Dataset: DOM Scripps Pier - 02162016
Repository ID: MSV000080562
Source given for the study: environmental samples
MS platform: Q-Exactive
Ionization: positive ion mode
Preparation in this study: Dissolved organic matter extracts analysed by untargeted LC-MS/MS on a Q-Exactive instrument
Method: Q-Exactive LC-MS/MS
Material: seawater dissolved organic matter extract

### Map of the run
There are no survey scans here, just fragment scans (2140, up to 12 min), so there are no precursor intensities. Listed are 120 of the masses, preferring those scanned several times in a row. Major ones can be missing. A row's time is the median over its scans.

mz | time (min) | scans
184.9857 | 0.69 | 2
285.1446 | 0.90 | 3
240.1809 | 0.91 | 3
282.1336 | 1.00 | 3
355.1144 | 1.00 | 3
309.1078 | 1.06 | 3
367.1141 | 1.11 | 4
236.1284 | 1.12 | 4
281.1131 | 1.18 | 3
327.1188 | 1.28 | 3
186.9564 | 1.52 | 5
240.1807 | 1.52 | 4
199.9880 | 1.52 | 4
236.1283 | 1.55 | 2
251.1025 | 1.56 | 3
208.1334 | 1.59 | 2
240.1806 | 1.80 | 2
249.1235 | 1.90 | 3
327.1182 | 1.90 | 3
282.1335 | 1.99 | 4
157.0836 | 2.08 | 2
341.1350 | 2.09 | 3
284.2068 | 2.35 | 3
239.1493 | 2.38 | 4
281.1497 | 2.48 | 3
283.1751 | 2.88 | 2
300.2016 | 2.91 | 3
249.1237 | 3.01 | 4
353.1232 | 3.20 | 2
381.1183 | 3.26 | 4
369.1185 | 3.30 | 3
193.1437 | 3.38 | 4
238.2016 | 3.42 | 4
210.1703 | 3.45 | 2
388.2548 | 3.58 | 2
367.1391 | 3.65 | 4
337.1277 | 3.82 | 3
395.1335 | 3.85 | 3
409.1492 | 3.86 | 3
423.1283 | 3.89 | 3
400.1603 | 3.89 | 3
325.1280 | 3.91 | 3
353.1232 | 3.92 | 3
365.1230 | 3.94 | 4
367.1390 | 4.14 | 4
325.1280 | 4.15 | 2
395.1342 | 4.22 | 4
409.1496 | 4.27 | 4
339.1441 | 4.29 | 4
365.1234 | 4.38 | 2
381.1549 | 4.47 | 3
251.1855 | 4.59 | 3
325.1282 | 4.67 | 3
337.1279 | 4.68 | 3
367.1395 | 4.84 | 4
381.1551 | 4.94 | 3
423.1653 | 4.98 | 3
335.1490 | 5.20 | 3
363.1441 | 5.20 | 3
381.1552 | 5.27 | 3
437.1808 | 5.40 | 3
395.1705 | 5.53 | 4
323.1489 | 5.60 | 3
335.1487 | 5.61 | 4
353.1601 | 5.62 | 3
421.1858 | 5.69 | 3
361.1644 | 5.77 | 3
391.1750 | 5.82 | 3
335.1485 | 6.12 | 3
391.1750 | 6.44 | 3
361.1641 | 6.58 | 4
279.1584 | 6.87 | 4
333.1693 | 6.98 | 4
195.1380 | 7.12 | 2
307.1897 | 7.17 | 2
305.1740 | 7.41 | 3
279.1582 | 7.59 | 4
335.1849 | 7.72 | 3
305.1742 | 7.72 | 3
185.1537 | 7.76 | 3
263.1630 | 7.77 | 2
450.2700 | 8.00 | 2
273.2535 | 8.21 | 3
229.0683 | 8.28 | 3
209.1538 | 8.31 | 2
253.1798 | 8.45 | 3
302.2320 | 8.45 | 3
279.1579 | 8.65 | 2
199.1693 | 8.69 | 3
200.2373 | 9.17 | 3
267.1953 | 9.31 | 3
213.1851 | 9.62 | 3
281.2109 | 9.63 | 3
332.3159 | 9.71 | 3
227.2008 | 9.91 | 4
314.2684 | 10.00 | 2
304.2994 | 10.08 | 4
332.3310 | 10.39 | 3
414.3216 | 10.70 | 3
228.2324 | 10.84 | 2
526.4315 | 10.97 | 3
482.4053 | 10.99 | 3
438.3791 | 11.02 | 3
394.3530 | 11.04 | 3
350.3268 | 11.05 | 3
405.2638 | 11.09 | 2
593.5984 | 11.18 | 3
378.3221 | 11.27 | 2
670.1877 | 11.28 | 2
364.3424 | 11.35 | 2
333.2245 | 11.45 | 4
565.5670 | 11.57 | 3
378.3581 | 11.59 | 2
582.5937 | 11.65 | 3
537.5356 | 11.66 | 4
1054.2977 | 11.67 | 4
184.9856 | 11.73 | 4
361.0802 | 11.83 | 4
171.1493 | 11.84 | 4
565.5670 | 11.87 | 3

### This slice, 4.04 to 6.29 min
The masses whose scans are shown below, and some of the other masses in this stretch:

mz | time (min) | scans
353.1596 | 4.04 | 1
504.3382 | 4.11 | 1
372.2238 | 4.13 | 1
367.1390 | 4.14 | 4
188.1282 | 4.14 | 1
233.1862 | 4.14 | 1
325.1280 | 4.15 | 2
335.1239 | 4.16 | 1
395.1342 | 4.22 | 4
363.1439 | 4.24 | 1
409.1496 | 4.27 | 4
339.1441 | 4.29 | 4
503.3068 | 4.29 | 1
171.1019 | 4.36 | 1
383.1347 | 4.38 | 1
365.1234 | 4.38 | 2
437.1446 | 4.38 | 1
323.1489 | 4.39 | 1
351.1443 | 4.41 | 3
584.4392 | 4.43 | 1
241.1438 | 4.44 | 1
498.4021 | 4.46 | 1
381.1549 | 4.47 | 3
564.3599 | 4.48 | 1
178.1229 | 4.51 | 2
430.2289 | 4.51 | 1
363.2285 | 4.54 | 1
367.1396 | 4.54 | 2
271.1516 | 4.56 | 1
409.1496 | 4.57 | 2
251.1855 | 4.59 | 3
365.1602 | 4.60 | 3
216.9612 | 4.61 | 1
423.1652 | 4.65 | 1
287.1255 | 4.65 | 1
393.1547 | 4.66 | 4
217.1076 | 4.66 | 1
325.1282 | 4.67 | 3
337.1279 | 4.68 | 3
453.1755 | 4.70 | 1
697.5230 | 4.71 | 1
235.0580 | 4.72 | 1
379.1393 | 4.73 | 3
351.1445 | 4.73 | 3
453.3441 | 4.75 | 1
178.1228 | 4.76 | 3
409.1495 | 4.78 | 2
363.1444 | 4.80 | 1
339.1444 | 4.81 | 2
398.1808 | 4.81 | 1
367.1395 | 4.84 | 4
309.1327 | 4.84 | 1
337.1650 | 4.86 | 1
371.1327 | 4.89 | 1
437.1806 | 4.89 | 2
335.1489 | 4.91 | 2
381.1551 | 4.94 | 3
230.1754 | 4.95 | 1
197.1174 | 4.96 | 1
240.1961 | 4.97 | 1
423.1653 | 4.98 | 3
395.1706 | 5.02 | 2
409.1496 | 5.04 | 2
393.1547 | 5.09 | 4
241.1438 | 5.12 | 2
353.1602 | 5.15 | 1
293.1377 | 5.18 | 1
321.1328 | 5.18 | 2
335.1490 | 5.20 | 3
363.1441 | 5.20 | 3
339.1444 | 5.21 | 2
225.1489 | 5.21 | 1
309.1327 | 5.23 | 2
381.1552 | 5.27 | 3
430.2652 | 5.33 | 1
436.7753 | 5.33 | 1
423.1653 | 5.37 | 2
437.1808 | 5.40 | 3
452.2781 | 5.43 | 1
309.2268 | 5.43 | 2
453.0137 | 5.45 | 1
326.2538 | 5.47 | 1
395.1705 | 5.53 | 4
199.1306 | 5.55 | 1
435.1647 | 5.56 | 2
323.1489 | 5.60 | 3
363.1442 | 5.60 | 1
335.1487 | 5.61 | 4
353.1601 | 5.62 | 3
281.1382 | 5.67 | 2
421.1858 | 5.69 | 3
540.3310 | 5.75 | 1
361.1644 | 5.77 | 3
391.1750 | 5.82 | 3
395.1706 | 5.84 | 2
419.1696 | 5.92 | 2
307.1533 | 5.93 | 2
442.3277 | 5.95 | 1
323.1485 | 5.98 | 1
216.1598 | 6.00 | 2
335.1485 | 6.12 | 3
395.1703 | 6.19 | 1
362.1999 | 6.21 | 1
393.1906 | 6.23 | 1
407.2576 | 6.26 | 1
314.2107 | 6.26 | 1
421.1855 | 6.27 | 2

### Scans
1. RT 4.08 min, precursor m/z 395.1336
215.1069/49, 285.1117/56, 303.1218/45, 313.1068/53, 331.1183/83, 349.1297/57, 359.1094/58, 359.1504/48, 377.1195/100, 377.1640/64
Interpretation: Losses from the precursor: CH2O2 to 349.1297, CH2O2 + H2O to 331.1183.

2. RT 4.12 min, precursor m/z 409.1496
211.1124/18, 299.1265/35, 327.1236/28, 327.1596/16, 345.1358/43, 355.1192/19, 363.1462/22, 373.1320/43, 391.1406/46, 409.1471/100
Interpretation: Losses from the precursor: H2O to 391.1406, 3 H2O to 355.1192. Ranked ion formulas (unconfirmed): C21H21N4O5+ 0.14.

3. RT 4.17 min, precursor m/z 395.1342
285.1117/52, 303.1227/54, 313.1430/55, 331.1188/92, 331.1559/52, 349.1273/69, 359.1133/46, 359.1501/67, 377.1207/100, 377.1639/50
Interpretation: Losses from the precursor: 2 H2O to 359.1133, CH2O2 + H2O to 331.1188.

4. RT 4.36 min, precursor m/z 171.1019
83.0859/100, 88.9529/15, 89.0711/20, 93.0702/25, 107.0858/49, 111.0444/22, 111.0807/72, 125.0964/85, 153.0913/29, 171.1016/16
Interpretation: Composition C9H15O3+; not identified further.
Fragment ions: 171.1016 C9H15O3+ (precursor); 153.0913 C9H13O2+ loss of H2O; 125.0964 C8H13O+ loss of CH2O2; 111.0807 C7H11O+ loss of C2H4O2; 111.0444 C6H7O2+ loss of C3H8O; 107.0858 C8H11+ loss of CH2O2 + H2O; 93.0702 C7H9+ loss of C2H6O3; 83.0859 C6H11+ loss of C3H4O3

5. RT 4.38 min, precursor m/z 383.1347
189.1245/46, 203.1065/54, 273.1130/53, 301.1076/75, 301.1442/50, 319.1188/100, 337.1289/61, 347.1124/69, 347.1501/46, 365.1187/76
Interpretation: C18H23O9+; most likely C18H22O9 as [M+H]+. No structure assigned.
Fragment ions: 347.1124 C18H19O7+ loss of 2 H2O; 337.1289 C17H21O7+ loss of CH2O2; 319.1188 C17H19O6+ loss of CH2O2 + H2O; 301.1076 C17H17O5+; 273.1130 C16H17O4+ loss of C2H6O5; 203.1065 C13H15O2+ loss of C5H8O7

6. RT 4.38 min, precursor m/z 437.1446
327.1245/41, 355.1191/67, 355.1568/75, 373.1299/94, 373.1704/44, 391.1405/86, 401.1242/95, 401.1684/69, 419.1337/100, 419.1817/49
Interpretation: C21H25O10+; most likely C21H24O10 as [M+H]+. No structure assigned.
Fragment ions: 419.1337 C21H23O9+ loss of H2O; 401.1242 C21H21O8+ loss of 2 H2O; 391.1405 C20H23O8+ loss of CH2O2; 373.1299 C20H21O7+ loss of CH2O2 + H2O; 355.1191 C20H19O6+; 327.1245 C19H19O5+ loss of C2H6O5

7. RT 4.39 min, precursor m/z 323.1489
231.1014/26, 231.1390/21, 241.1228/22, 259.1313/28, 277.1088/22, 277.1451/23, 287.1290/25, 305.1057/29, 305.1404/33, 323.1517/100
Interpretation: Losses from the precursor: 2 H2O to 287.1290.

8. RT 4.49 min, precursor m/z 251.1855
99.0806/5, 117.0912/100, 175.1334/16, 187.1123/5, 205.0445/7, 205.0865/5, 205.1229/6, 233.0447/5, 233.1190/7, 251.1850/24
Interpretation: C12H27O5+; most likely C12H26O5 as [M+H]+. No structure assigned. Likely class: Organooxygen compounds.
Fragment ions: 251.1850 C12H27O5+ (precursor); 175.1334 C9H19O3+ loss of C3H8O2; 117.0912 C6H13O2+ loss of C6H14O3; 99.0806 C6H11O+

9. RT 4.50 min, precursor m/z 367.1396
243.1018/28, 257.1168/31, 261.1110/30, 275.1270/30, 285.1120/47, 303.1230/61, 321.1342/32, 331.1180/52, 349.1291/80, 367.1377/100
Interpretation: Composition C18H23O8+; not identified further. May be an in-source fragment.
Fragment ions: 367.1377 C18H23O8+ (precursor); 349.1291 C18H21O7+ loss of H2O; 331.1180 C18H19O6+ loss of 2 H2O; 321.1342 C17H21O6+ loss of CH2O2; 303.1230 C17H19O5+ loss of CH2O2 + H2O; 285.1120 C17H17O4+; 275.1270 C16H19O4+ loss of C2H4O4; 257.1168 C16H17O3+ loss of C2H6O5; 243.1018 C15H15O3+ loss of C3H8O5

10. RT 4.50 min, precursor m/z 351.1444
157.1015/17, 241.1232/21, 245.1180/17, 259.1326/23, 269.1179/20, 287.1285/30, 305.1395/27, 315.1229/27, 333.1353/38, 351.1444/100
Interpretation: Composition C18H23O7+; not identified further.
Fragment ions: 351.1444 C18H23O7+ (precursor); 333.1353 C18H21O6+ loss of H2O; 315.1229 C18H19O5+ loss of 2 H2O; 305.1395 C17H21O5+ loss of CH2O2; 287.1285 C17H19O4+ loss of CH2O2 + H2O; 269.1179 C17H17O3+; 259.1326 C16H19O3+ loss of C2H4O4; 245.1180 C15H17O3+ loss of C3H6O4; 241.1232 C16H17O2+ loss of C2H6O5; 157.1015 C12H13+ loss of C6H10O7

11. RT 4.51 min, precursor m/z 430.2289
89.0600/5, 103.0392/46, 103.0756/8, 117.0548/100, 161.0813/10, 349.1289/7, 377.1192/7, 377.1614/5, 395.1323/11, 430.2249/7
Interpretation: C17H36NO11+; most likely C17H32O11 as [M+NH4]+. No structure assigned. Likely class: Carboxylic acids and derivatives.
Fragment ions: 430.2249 C17H36NO11+ (precursor); 161.0813 C7H13O4+; 117.0548 C5H9O3+; 103.0756 C5H11O2+; 103.0392 C4H7O3+; 89.0600 C4H9O2+
Structure candidates for C17H32O11 [M+NH4]+, most likely first: COC(=O)COCCOCCOCCOCCOCCOCCOCC(=O)O, p=44%; not listed, p=56%

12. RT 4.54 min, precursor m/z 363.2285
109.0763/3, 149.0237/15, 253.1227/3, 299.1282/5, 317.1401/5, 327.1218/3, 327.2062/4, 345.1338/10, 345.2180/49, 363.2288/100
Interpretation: Tentative composition C20H31N2O4+.
Fragment ions: 363.2288 C20H31N2O4+ (precursor); 345.2180 C20H29N2O3+ loss of H2O; 327.2062 C20H27N2O2+ loss of 2 H2O; 253.1227 C17H17O2+; 149.0237 C8H5O3+; 109.0763 C6H9N2+

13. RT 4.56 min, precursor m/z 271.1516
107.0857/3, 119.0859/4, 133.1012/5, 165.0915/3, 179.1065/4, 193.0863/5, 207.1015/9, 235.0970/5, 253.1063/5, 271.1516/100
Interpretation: By mass alone: 133.1012 C10H13+, 119.0859 C9H11+, 107.0857 C8H11+.

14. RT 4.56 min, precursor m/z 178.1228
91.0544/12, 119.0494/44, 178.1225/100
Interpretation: Composition C11H16NO+; not identified further.
Fragment ions: 178.1225 C11H16NO+ (precursor); 119.0494 C8H7O+ loss of C3H9N; 91.0544 C7H7+ loss of C4H9NO

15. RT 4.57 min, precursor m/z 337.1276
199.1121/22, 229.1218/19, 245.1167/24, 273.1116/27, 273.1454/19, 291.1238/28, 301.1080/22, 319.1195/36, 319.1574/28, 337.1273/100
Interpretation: Composition C17H21O7+; not identified further.
Fragment ions: 337.1273 C17H21O7+ (precursor); 319.1195 C17H19O6+ loss of H2O; 301.1080 C17H17O5+ loss of 2 H2O; 291.1238 C16H19O5+ loss of CH2O2; 273.1116 C16H17O4+ loss of CH2O2 + H2O; 245.1167 C15H17O3+ loss of C2H4O4; 229.1218 C15H17O2+ loss of C2H4O5; 199.1121 C14H15O+ loss of C3H6O6

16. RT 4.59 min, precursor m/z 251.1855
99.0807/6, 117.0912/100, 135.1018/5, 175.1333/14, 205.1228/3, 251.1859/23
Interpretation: C12H27O5+; most likely C12H26O5 as [M+H]+. No structure assigned. Likely class: Organooxygen compounds.
Fragment ions: 251.1859 C12H27O5+ (precursor); 175.1333 C9H19O3+ loss of C3H8O2; 135.1018 C6H15O3+ loss of C6H12O2; 117.0912 C6H13O2+ loss of C6H14O3; 99.0807 C6H11O+
Structure candidates for C12H26O5 [M+H]+, most likely first: CC(O)COCC(C)OC(C)COCC(C)O, p=29%; Tetrapropylene glycol, CC(O)COC(C)COC(C)COC(C)CO, p=18%; CC(O)COC(C)COCC(C)OCC(C)O, p=17%; 1-[2-[2-(2-hydroxypropoxy)propoxy]propoxy]propan-2-ol, CC(O)COCC(C)OCC(C)OCC(C)O, p=9%; 3-[3-[3-(3-hydroxypropoxy)propoxy]propoxy]propan-1-ol, OCCCOCCCOCCCOCCCO, p=9%; not listed, p=18%

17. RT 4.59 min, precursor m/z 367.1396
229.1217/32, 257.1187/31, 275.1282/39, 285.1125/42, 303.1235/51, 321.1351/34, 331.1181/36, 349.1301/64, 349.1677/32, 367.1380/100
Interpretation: C18H23O8+; most likely C18H22O8 as [M+H]+. No structure assigned.
Fragment ions: 367.1380 C18H23O8+ (precursor); 349.1301 C18H21O7+ loss of H2O; 331.1181 C18H19O6+ loss of 2 H2O; 321.1351 C17H21O6+ loss of CH2O2; 303.1235 C17H19O5+ loss of CH2O2 + H2O; 285.1125 C17H17O4+; 275.1282 C16H19O4+ loss of C2H4O4; 257.1187 C16H17O3+ loss of C2H6O5; 229.1217 C15H17O2+ loss of C3H6O6

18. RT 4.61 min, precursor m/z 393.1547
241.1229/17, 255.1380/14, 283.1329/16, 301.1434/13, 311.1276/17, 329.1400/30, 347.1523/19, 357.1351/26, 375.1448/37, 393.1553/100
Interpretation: C20H25O8+; most likely C20H24O8 as [M+H]+. No structure assigned.
Fragment ions: 393.1553 C20H25O8+ (precursor); 375.1448 C20H23O7+ loss of H2O; 357.1351 C20H21O6+ loss of 2 H2O; 329.1400 C19H21O5+ loss of CH2O2 + H2O; 311.1276 C19H19O4+; 301.1434 C18H21O4+ loss of C2H4O4; 283.1329 C18H19O3+ loss of C2H6O5; 255.1380 C17H19O2+ loss of C3H6O6; 241.1229 C16H17O2+ loss of C4H8O6

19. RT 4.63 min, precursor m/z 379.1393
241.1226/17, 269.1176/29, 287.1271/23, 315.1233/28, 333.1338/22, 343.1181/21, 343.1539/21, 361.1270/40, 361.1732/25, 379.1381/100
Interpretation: Composition C19H23O8+; not identified further. May be an in-source fragment.
Fragment ions: 379.1381 C19H23O8+ (precursor); 361.1270 C19H21O7+ loss of H2O; 343.1181 C19H19O6+ loss of 2 H2O; 333.1338 C18H21O6+ loss of CH2O2; 315.1233 C18H19O5+ loss of CH2O2 + H2O; 287.1271 C17H19O4+ loss of C2H4O4; 269.1176 C17H17O3+ loss of C2H6O5; 241.1226 C16H17O2+ loss of C3H6O6

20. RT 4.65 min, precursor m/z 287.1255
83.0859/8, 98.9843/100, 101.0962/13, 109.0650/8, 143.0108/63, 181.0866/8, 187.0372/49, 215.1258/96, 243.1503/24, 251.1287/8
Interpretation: Tentative composition C15H20NaO4+.
Fragment ions: 251.1287 C14H19O4+ loss of CHNa; 187.0372 C9H8NaO3+ loss of C6H12O; 181.0866 C10H13O3+ loss of C5H7NaO; 143.0108 C7H4NaO2+ loss of C8H16O2; 109.0650 C7H9O+ loss of C8H11NaO3; 101.0962 C6H13O+ loss of C9H7NaO3; 83.0859 C6H11+

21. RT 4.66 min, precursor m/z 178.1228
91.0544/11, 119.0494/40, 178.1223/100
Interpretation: Composition C11H16NO+; not identified further.
Fragment ions: 178.1223 C11H16NO+ (precursor); 119.0494 C8H7O+ loss of C3H9N; 91.0544 C7H7+ loss of C4H9NO
Structure candidates for C11H16NO [M]+, most likely first: trimethyl(phenacyl)azanium, C[N+](C)(C)CC(=O)c1ccccc1, p=28%; (2-formylphenyl)methyl-trimethylazanium, C[N+](C)(C)Cc1ccccc1C=O, p=18%; [(E)-2-(4-hydroxyphenyl)ethenyl]-trimethylazanium, C[N+](C)(C)C=Cc1ccc(O)cc1, p=13%; trimethyl-(4-methylbenzoyl)azanium, Cc1ccc(C(=O)[N+](C)(C)C)cc1, p=5%; not listed, p=36%

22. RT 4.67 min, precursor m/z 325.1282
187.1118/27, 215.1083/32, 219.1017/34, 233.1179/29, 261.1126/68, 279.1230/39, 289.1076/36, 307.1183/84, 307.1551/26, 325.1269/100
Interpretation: C16H21O7+; most likely C16H20O7 as [M+H]+. No structure assigned.
Fragment ions: 325.1269 C16H21O7+ (precursor); 307.1183 C16H19O6+ loss of H2O; 289.1076 C16H17O5+ loss of 2 H2O; 279.1230 C15H19O5+ loss of CH2O2; 261.1126 C15H17O4+ loss of CH2O2 + H2O; 233.1179 C14H17O3+ loss of C2H4O4; 219.1017 C13H15O3+ loss of C3H6O4; 187.1118 C13H15O+ loss of C3H6O6

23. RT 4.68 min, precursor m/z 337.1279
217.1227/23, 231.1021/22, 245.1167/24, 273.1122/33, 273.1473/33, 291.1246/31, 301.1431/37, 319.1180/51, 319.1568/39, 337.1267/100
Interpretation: Composition C17H21O7+; not identified further.
Fragment ions: 337.1267 C17H21O7+ (precursor); 319.1180 C17H19O6+ loss of H2O; 291.1246 C16H19O5+ loss of CH2O2; 273.1122 C16H17O4+ loss of CH2O2 + H2O; 245.1167 C15H17O3+ loss of C2H4O4; 231.1021 C14H15O3+ loss of C3H6O4; 217.1227 C14H17O2+ loss of C3H4O5

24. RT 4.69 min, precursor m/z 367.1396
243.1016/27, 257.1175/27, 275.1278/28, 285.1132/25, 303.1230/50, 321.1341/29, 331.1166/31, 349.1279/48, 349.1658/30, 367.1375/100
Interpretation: C18H23O8+; most likely C18H22O8 as [M+H]+. No structure assigned.
Fragment ions: 367.1375 C18H23O8+ (precursor); 349.1279 C18H21O7+ loss of H2O; 331.1166 C18H19O6+ loss of 2 H2O; 321.1341 C17H21O6+ loss of CH2O2; 303.1230 C17H19O5+ loss of CH2O2 + H2O; 285.1132 C17H17O4+; 275.1278 C16H19O4+ loss of C2H4O4; 257.1175 C16H17O3+ loss of C2H6O5; 243.1016 C15H15O3+ loss of C3H8O5

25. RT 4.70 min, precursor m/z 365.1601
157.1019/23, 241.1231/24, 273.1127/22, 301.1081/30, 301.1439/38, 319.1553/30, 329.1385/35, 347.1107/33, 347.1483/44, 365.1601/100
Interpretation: C19H25O7+; most likely C19H24O7 as [M+H]+. No structure assigned.
Fragment ions: 365.1601 C19H25O7+ (precursor); 347.1483 C19H23O6+ loss of H2O; 329.1385 C19H21O5+ loss of 2 H2O; 319.1553 C18H23O5+ loss of CH2O2; 301.1439 C18H21O4+ loss of CH2O2 + H2O; 301.1081 C17H17O5+; 273.1127 C16H17O4+ loss of C3H8O3; 241.1231 C16H17O2+ loss of C3H8O5; 157.1019 C12H13+

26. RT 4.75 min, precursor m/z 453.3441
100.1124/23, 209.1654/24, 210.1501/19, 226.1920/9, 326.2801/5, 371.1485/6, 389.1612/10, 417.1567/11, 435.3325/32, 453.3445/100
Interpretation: Tentative composition C24H45N4O4+.
Fragment ions: 453.3445 C24H45N4O4+ (precursor); 435.3325 C24H43N4O3+ loss of H2O; 326.2801 C18H36N3O2+ loss of C6H9NO2; 226.1920 C12H24N3O+; 210.1501 C12H20NO2+; 209.1654 C12H21N2O+; 100.1124 C6H14N+

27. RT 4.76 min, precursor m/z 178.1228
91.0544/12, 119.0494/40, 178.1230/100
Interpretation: Composition C11H16NO+; not identified further.
Fragment ions: 178.1230 C11H16NO+ (precursor); 119.0494 C8H7O+ loss of C3H9N; 91.0544 C7H7+ loss of C4H9NO

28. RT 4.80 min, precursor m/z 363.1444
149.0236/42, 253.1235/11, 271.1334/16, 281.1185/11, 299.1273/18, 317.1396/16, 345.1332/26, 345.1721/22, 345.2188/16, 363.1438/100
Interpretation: C19H23O7+; most likely C19H22O7 as [M+H]+. No structure assigned.
Fragment ions: 363.1438 C19H23O7+ (precursor); 345.1332 C19H21O6+ loss of H2O; 317.1396 C18H21O5+ loss of CH2O2; 299.1273 C18H19O4+ loss of CH2O2 + H2O; 281.1185 C18H17O3+; 271.1334 C17H19O3+ loss of C2H4O4; 253.1235 C17H17O2+ loss of C2H6O5; 149.0236 C8H5O3+
Structure candidates for C19H22O7 [M+H]+, most likely first: Nagilactone C, CC(C)c1oc(=O)cc2c1C(O)C1OC(=O)C3(C)C(O)C4OC4C2(C)C13, p=10%; CC(CO)C1OC(=O)C=C2C3(C)CC4OC4C4(C)C(=O)OC(C34)C3OC213, p=4%; Diosbulbin C, CC12CC(c3ccoc3)OC13CC(OC3=O)C1C(C(=O)O)CC(O)CC12, p=3%; not listed, p=83%

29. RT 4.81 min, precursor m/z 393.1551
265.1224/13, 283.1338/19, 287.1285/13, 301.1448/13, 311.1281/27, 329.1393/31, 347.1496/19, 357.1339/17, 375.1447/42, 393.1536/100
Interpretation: Composition C20H25O8+; not identified further.
Fragment ions: 393.1536 C20H25O8+ (precursor); 375.1447 C20H23O7+ loss of H2O; 357.1339 C20H21O6+ loss of 2 H2O; 347.1496 C19H23O6+ loss of CH2O2; 329.1393 C19H21O5+ loss of CH2O2 + H2O; 311.1281 C19H19O4+; 301.1448 C18H21O4+ loss of C2H4O4; 287.1285 C17H19O4+ loss of C3H6O4; 283.1338 C18H19O3+ loss of C2H6O5; 265.1224 C18H17O2+

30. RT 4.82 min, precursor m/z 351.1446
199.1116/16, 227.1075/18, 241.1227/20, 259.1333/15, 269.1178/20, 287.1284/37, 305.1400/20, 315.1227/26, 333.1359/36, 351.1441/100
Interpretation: C18H23O7+; most likely C18H22O7 as [M+H]+. No structure assigned.
Fragment ions: 351.1441 C18H23O7+ (precursor); 315.1227 C18H19O5+ loss of 2 H2O; 305.1400 C17H21O5+ loss of CH2O2; 287.1284 C17H19O4+ loss of CH2O2 + H2O; 269.1178 C17H17O3+; 259.1333 C16H19O3+ loss of C2H4O4; 241.1227 C16H17O2+ loss of C2H6O5; 227.1075 C15H15O2+ loss of C3H8O5; 199.1116 C14H15O+ loss of C4H8O6

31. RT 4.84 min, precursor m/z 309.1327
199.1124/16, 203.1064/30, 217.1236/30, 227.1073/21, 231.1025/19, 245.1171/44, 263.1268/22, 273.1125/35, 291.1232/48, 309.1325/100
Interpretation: C16H21O6+; most likely C16H20O6 as [M+H]+. No structure assigned.
Fragment ions: 309.1325 C16H21O6+ (precursor); 291.1232 C16H19O5+ loss of H2O; 273.1125 C16H17O4+ loss of 2 H2O; 245.1171 C15H17O3+ loss of CH2O2 + H2O; 231.1025 C14H15O3+ loss of C2H6O3; 227.1073 C15H15O2+; 217.1236 C14H17O2+ loss of C2H4O4; 203.1064 C13H15O2+ loss of C3H6O4; 199.1124 C14H15O+ loss of C2H6O5

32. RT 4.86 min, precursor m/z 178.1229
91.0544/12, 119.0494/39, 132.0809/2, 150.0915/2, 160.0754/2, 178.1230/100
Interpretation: Composition C11H16NO+; not identified further.
Fragment ions: 178.1230 C11H16NO+ (precursor); 150.0915 C9H12NO+ loss of C2H4; 132.0809 C9H10N+ loss of C2H6O; 119.0494 C8H7O+ loss of C3H9N; 91.0544 C7H7+ loss of C4H9NO
Structure candidates for C11H16NO [M]+, most likely first: [(E)-2-(4-hydroxyphenyl)ethenyl]-trimethylazanium, C[N+](C)(C)C=Cc1ccc(O)cc1, p=12%; trimethyl(phenacyl)azanium, C[N+](C)(C)CC(=O)c1ccccc1, p=10%; trimethyl-(4-methylbenzoyl)azanium, Cc1ccc(C(=O)[N+](C)(C)C)cc1, p=6%; (2-formylphenyl)methyl-trimethylazanium, C[N+](C)(C)Cc1ccccc1C=O, p=5%; not listed, p=67%

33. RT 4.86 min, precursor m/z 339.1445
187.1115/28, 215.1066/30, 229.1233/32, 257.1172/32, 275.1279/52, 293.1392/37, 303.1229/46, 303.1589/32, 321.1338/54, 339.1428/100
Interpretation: C17H23O7+; most likely C17H22O7 as [M+H]+. No structure assigned.
Fragment ions: 339.1428 C17H23O7+ (precursor); 321.1338 C17H21O6+ loss of H2O; 303.1229 C17H19O5+ loss of 2 H2O; 293.1392 C16H21O5+ loss of CH2O2; 275.1279 C16H19O4+ loss of CH2O2 + H2O; 257.1172 C16H17O3+; 229.1233 C15H17O2+ loss of C2H6O5; 215.1066 C14H15O2+ loss of C3H8O5; 187.1115 C13H15O+ loss of C4H8O6

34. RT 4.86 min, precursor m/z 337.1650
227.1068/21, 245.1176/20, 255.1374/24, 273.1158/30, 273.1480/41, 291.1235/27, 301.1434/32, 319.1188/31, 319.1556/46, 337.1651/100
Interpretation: C18H25O6+; most likely C18H24O6 as [M+H]+. No structure assigned.
Fragment ions: 337.1651 C18H25O6+ (precursor); 319.1556 C18H23O5+ loss of H2O; 301.1434 C18H21O4+ loss of 2 H2O; 291.1235 C16H19O5+ loss of C2H6O; 273.1480 C17H21O3+ loss of CH2O2 + H2O; 255.1374 C17H19O2+; 245.1176 C15H17O3+ loss of C3H8O3; 227.1068 C15H15O2+

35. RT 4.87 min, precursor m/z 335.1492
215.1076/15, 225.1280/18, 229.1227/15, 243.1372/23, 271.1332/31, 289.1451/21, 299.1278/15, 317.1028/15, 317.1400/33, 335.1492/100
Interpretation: Composition C18H23O6+; not identified further.
Fragment ions: 335.1492 C18H23O6+ (precursor); 317.1400 C18H21O5+ loss of H2O; 299.1278 C18H19O4+ loss of 2 H2O; 289.1451 C17H21O4+ loss of CH2O2; 271.1332 C17H19O3+ loss of CH2O2 + H2O; 243.1372 C16H19O2+ loss of C2H4O4; 229.1227 C15H17O2+ loss of C3H6O4; 225.1280 C16H17O+ loss of C2H6O5; 215.1076 C14H15O2+ loss of C4H8O4

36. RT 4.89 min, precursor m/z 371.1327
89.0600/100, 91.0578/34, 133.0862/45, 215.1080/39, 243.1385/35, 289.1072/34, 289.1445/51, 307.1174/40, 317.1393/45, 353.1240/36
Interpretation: Losses from the precursor: CH2O2 + H2O to 307.1174. By mass alone: 133.0862 C6H13O3+, 89.0600 C4H9O2+. Possible markers: 133.0862 (polyethylene glycol unit), 89.0600 (polyethylene glycol unit).

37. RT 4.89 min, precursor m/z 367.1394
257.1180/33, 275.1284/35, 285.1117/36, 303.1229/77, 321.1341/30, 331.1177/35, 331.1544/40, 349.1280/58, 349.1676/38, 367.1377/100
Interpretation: C18H23O8+; most likely C18H22O8 as [M+H]+. No structure assigned.
Fragment ions: 367.1377 C18H23O8+ (precursor); 349.1280 C18H21O7+ loss of H2O; 331.1177 C18H19O6+ loss of 2 H2O; 321.1341 C17H21O6+ loss of CH2O2; 303.1229 C17H19O5+ loss of CH2O2 + H2O; 285.1117 C17H17O4+; 275.1284 C16H19O4+ loss of C2H4O4; 257.1180 C16H17O3+ loss of C2H6O5

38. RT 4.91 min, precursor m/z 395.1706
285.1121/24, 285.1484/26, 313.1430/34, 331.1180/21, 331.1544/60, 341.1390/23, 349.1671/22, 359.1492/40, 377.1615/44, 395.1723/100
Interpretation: C20H27O8+; most likely C20H26O8 as [M+H]+. No structure assigned. Likely class: Prenol lipids.
Fragment ions: 395.1723 C20H27O8+ (precursor); 377.1615 C20H25O7+ loss of H2O; 359.1492 C20H23O6+ loss of 2 H2O; 341.1390 C20H21O5+ loss of 3 H2O; 331.1544 C19H23O5+ loss of CH2O2 + H2O; 331.1180 C18H19O6+; 313.1430 C19H21O4+; 285.1484 C18H21O3+ loss of C2H6O5; 285.1121 C17H17O4+

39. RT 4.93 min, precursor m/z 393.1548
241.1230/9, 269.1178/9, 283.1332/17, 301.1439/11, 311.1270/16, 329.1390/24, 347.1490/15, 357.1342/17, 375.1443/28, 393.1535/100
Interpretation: Composition C20H25O8+; not identified further.
Fragment ions: 393.1535 C20H25O8+ (precursor); 375.1443 C20H23O7+ loss of H2O; 357.1342 C20H21O6+ loss of 2 H2O; 347.1490 C19H23O6+ loss of CH2O2; 329.1390 C19H21O5+ loss of CH2O2 + H2O; 311.1270 C19H19O4+; 301.1439 C18H21O4+ loss of C2H4O4; 283.1332 C18H19O3+ loss of C2H6O5; 269.1178 C17H17O3+ loss of C3H8O5; 241.1230 C16H17O2+ loss of C4H8O6

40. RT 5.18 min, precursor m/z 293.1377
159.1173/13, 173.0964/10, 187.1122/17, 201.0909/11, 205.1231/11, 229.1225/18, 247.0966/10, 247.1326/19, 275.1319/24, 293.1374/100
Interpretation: Composition C16H21O5+; not identified further.
Fragment ions: 293.1374 C16H21O5+ (precursor); 247.1326 C15H19O3+ loss of CH2O2; 247.0966 C14H15O4+ loss of C2H6O; 229.1225 C15H17O2+ loss of CH2O2 + H2O; 205.1231 C13H17O2+ loss of C3H4O3; 201.0909 C13H13O2+ loss of C3H8O3; 187.1122 C13H15O+ loss of C3H6O4; 173.0964 C12H13O+ loss of C4H8O4; 159.1173 C12H15+ loss of C4H6O5

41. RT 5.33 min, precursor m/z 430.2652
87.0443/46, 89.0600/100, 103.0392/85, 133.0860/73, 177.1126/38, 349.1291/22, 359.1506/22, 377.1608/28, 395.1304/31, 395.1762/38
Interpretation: By mass alone: 103.0392 C4H7O3+, 89.0600 C4H9O2+, 87.0443 C4H7O2+. Possible markers: 89.0600 (polyethylene glycol unit). Ranked ion formulas (unconfirmed): C18H40NO10+ 0.23.

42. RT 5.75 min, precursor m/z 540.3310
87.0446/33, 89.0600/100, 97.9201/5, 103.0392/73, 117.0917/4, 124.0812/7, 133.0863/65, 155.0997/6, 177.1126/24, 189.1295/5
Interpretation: By mass alone: 133.0863 C6H13O3+, 103.0392 C4H7O3+, 89.0600 C4H9O2+, 87.0446 C4H7O2+. Possible markers: 133.0863 (polyethylene glycol unit), 89.0600 (polyethylene glycol unit).

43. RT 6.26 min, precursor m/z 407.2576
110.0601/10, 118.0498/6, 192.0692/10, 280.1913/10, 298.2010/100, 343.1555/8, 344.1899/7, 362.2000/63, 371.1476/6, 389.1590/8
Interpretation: Losses from the precursor: C2H7N to 362.2000. By mass alone: 118.0498 C4H8NO3+, 110.0601 C6H8NO+. Ranked ion formulas (unconfirmed): C19H39N2O5S+ 0.11.

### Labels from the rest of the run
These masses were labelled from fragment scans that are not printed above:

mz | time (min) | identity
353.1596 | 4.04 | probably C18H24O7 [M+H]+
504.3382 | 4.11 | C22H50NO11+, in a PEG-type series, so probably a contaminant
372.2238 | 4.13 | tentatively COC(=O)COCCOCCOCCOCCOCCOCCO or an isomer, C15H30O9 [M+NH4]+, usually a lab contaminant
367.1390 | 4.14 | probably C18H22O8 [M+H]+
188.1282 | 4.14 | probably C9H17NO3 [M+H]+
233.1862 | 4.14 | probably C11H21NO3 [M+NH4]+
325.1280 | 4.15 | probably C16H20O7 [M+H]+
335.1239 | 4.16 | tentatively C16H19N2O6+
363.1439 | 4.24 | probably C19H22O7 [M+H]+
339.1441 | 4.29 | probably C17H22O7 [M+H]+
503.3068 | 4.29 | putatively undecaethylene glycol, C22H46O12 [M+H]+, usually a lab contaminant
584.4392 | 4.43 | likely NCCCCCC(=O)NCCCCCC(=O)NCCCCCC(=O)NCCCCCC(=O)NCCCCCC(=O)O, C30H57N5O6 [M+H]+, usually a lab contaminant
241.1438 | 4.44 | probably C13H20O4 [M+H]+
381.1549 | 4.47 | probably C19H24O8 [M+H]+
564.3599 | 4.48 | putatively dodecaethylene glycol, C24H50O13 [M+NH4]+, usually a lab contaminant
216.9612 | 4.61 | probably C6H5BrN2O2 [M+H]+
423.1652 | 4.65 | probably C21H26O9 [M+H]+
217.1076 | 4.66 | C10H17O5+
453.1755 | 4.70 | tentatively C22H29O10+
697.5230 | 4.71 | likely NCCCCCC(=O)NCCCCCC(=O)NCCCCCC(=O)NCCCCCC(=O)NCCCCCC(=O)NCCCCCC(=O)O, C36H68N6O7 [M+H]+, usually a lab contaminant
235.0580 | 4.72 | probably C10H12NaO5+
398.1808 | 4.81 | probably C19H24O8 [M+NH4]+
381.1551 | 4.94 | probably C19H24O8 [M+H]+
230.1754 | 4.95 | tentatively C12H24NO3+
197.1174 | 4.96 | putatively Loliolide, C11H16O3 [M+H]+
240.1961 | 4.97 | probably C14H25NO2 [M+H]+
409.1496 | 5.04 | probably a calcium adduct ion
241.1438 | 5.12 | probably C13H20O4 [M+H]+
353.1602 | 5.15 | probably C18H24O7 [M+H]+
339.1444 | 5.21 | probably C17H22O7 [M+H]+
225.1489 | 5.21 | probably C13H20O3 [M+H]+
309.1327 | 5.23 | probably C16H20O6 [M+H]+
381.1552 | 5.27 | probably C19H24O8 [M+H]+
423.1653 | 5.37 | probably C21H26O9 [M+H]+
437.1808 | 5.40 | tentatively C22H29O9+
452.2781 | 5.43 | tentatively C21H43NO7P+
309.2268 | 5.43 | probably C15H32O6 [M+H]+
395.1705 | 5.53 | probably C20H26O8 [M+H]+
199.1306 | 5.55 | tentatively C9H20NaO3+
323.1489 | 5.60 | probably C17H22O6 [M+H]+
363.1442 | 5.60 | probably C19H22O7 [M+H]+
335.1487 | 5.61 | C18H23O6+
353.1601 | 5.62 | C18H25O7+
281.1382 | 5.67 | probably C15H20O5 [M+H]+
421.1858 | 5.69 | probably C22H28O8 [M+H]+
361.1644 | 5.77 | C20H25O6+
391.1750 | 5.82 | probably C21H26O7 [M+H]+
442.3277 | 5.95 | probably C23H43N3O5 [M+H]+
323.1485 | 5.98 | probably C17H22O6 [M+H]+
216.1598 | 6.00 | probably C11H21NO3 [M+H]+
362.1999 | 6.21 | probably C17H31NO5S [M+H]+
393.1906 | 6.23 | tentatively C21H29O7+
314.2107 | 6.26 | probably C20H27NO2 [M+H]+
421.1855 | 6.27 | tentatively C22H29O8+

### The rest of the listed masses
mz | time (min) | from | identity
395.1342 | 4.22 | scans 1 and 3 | no label
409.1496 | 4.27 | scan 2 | no label
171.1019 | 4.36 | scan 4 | C9H15O3+
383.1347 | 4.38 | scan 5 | probably C18H22O9 [M+H]+
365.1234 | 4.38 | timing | probably [M+H-H2O]+ of the molecule that gives 383.1347 (C18H22O9)
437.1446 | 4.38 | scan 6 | probably C21H24O10 [M+H]+
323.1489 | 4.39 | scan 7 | no label
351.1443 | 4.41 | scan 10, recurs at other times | C18H23O7+ (perhaps background, or a peak's tail)
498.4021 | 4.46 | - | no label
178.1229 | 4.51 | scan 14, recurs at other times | C11H16NO+ (perhaps background, or a peak's tail)
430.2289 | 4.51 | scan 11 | probably C17H32O11 [M+NH4]+
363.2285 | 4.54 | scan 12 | tentatively C20H31N2O4+
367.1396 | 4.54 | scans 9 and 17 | probably C18H22O8 [M+H]+
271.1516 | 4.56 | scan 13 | no label
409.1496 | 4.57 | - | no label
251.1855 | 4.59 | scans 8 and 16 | probably C12H26O5 [M+H]+
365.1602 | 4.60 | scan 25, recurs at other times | probably C19H24O7 [M+H]+ (perhaps background, or a peak's tail)
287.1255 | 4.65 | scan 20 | tentatively C15H20NaO4+
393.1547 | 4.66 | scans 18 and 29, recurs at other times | probably C20H24O8 [M+H]+ (perhaps background, or a peak's tail)
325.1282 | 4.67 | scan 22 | probably C16H20O7 [M+H]+
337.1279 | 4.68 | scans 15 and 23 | C17H21O7+
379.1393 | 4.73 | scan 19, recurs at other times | C19H23O8+ (perhaps background, or a peak's tail)
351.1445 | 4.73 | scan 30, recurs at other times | probably C18H22O7 [M+H]+ (perhaps background, or a peak's tail)
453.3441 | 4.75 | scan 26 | tentatively C24H45N4O4+
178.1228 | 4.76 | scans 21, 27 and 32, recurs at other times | C11H16NO+ (perhaps background, or a peak's tail)
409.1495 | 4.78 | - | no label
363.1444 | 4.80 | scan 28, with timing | probably [M+H-H2O]+ of the molecule that gives 398.1808 (C19H24O8)
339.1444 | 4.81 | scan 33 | probably C17H22O7 [M+H]+
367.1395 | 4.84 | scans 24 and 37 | probably C18H22O8 [M+H]+
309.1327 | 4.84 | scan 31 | probably C16H20O6 [M+H]+
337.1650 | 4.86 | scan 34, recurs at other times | probably C18H24O6 [M+H]+ (perhaps background, or a peak's tail)
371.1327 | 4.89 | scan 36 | no label
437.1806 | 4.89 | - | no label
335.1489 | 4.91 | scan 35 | C18H23O6+
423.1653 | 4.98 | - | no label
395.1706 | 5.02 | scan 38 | probably C20H26O8 [M+H]+
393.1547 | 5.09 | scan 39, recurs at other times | C20H25O8+ (perhaps background, or a peak's tail)
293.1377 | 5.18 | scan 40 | C16H21O5+
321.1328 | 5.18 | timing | probably [M+H-H2O]+ of the molecule that gives 339.1444 (C17H22O7)
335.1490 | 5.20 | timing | probably [M+H-H2O]+ of the molecule that gives 353.1602 (C18H24O7)
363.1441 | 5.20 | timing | probably [M+H-H2O]+ of the molecule that gives 381.1552 (C19H24O8)
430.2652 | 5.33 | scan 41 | no label
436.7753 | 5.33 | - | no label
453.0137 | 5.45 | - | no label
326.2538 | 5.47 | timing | probably [M+NH4]+ of the molecule that gives 309.2268 (C15H32O6)
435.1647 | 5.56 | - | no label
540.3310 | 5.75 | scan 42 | no label
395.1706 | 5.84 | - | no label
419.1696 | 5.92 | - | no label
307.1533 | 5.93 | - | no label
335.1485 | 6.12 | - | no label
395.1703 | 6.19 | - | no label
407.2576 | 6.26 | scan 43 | no label

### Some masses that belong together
- At 4.38 min, 2 masses probably come from one molecule, C18H22O9: 383.1347 [M+H]+ and 365.1234 [M+H-H2O]+.
- At 4.81 min, 2 masses probably come from one molecule, C19H24O8: 398.1808 [M+NH4]+ and 363.1444 [M+H-H2O]+.
- At 5.15 min, 2 masses probably come from one molecule, C18H24O7: 353.1602 [M+H]+ and 335.1490 [M+H-H2O]+.
- At 5.21 min, 2 masses probably come from one molecule, C17H22O7: 339.1444 [M+H]+ and 321.1328 [M+H-H2O]+.
- At 5.27 min, 2 masses probably come from one molecule, C19H24O8: 381.1552 [M+H]+ and 363.1441 [M+H-H2O]+.
- At 5.43 min, 2 masses probably come from one molecule, C15H32O6: 309.2268 [M+H]+ and 326.2538 [M+NH4]+.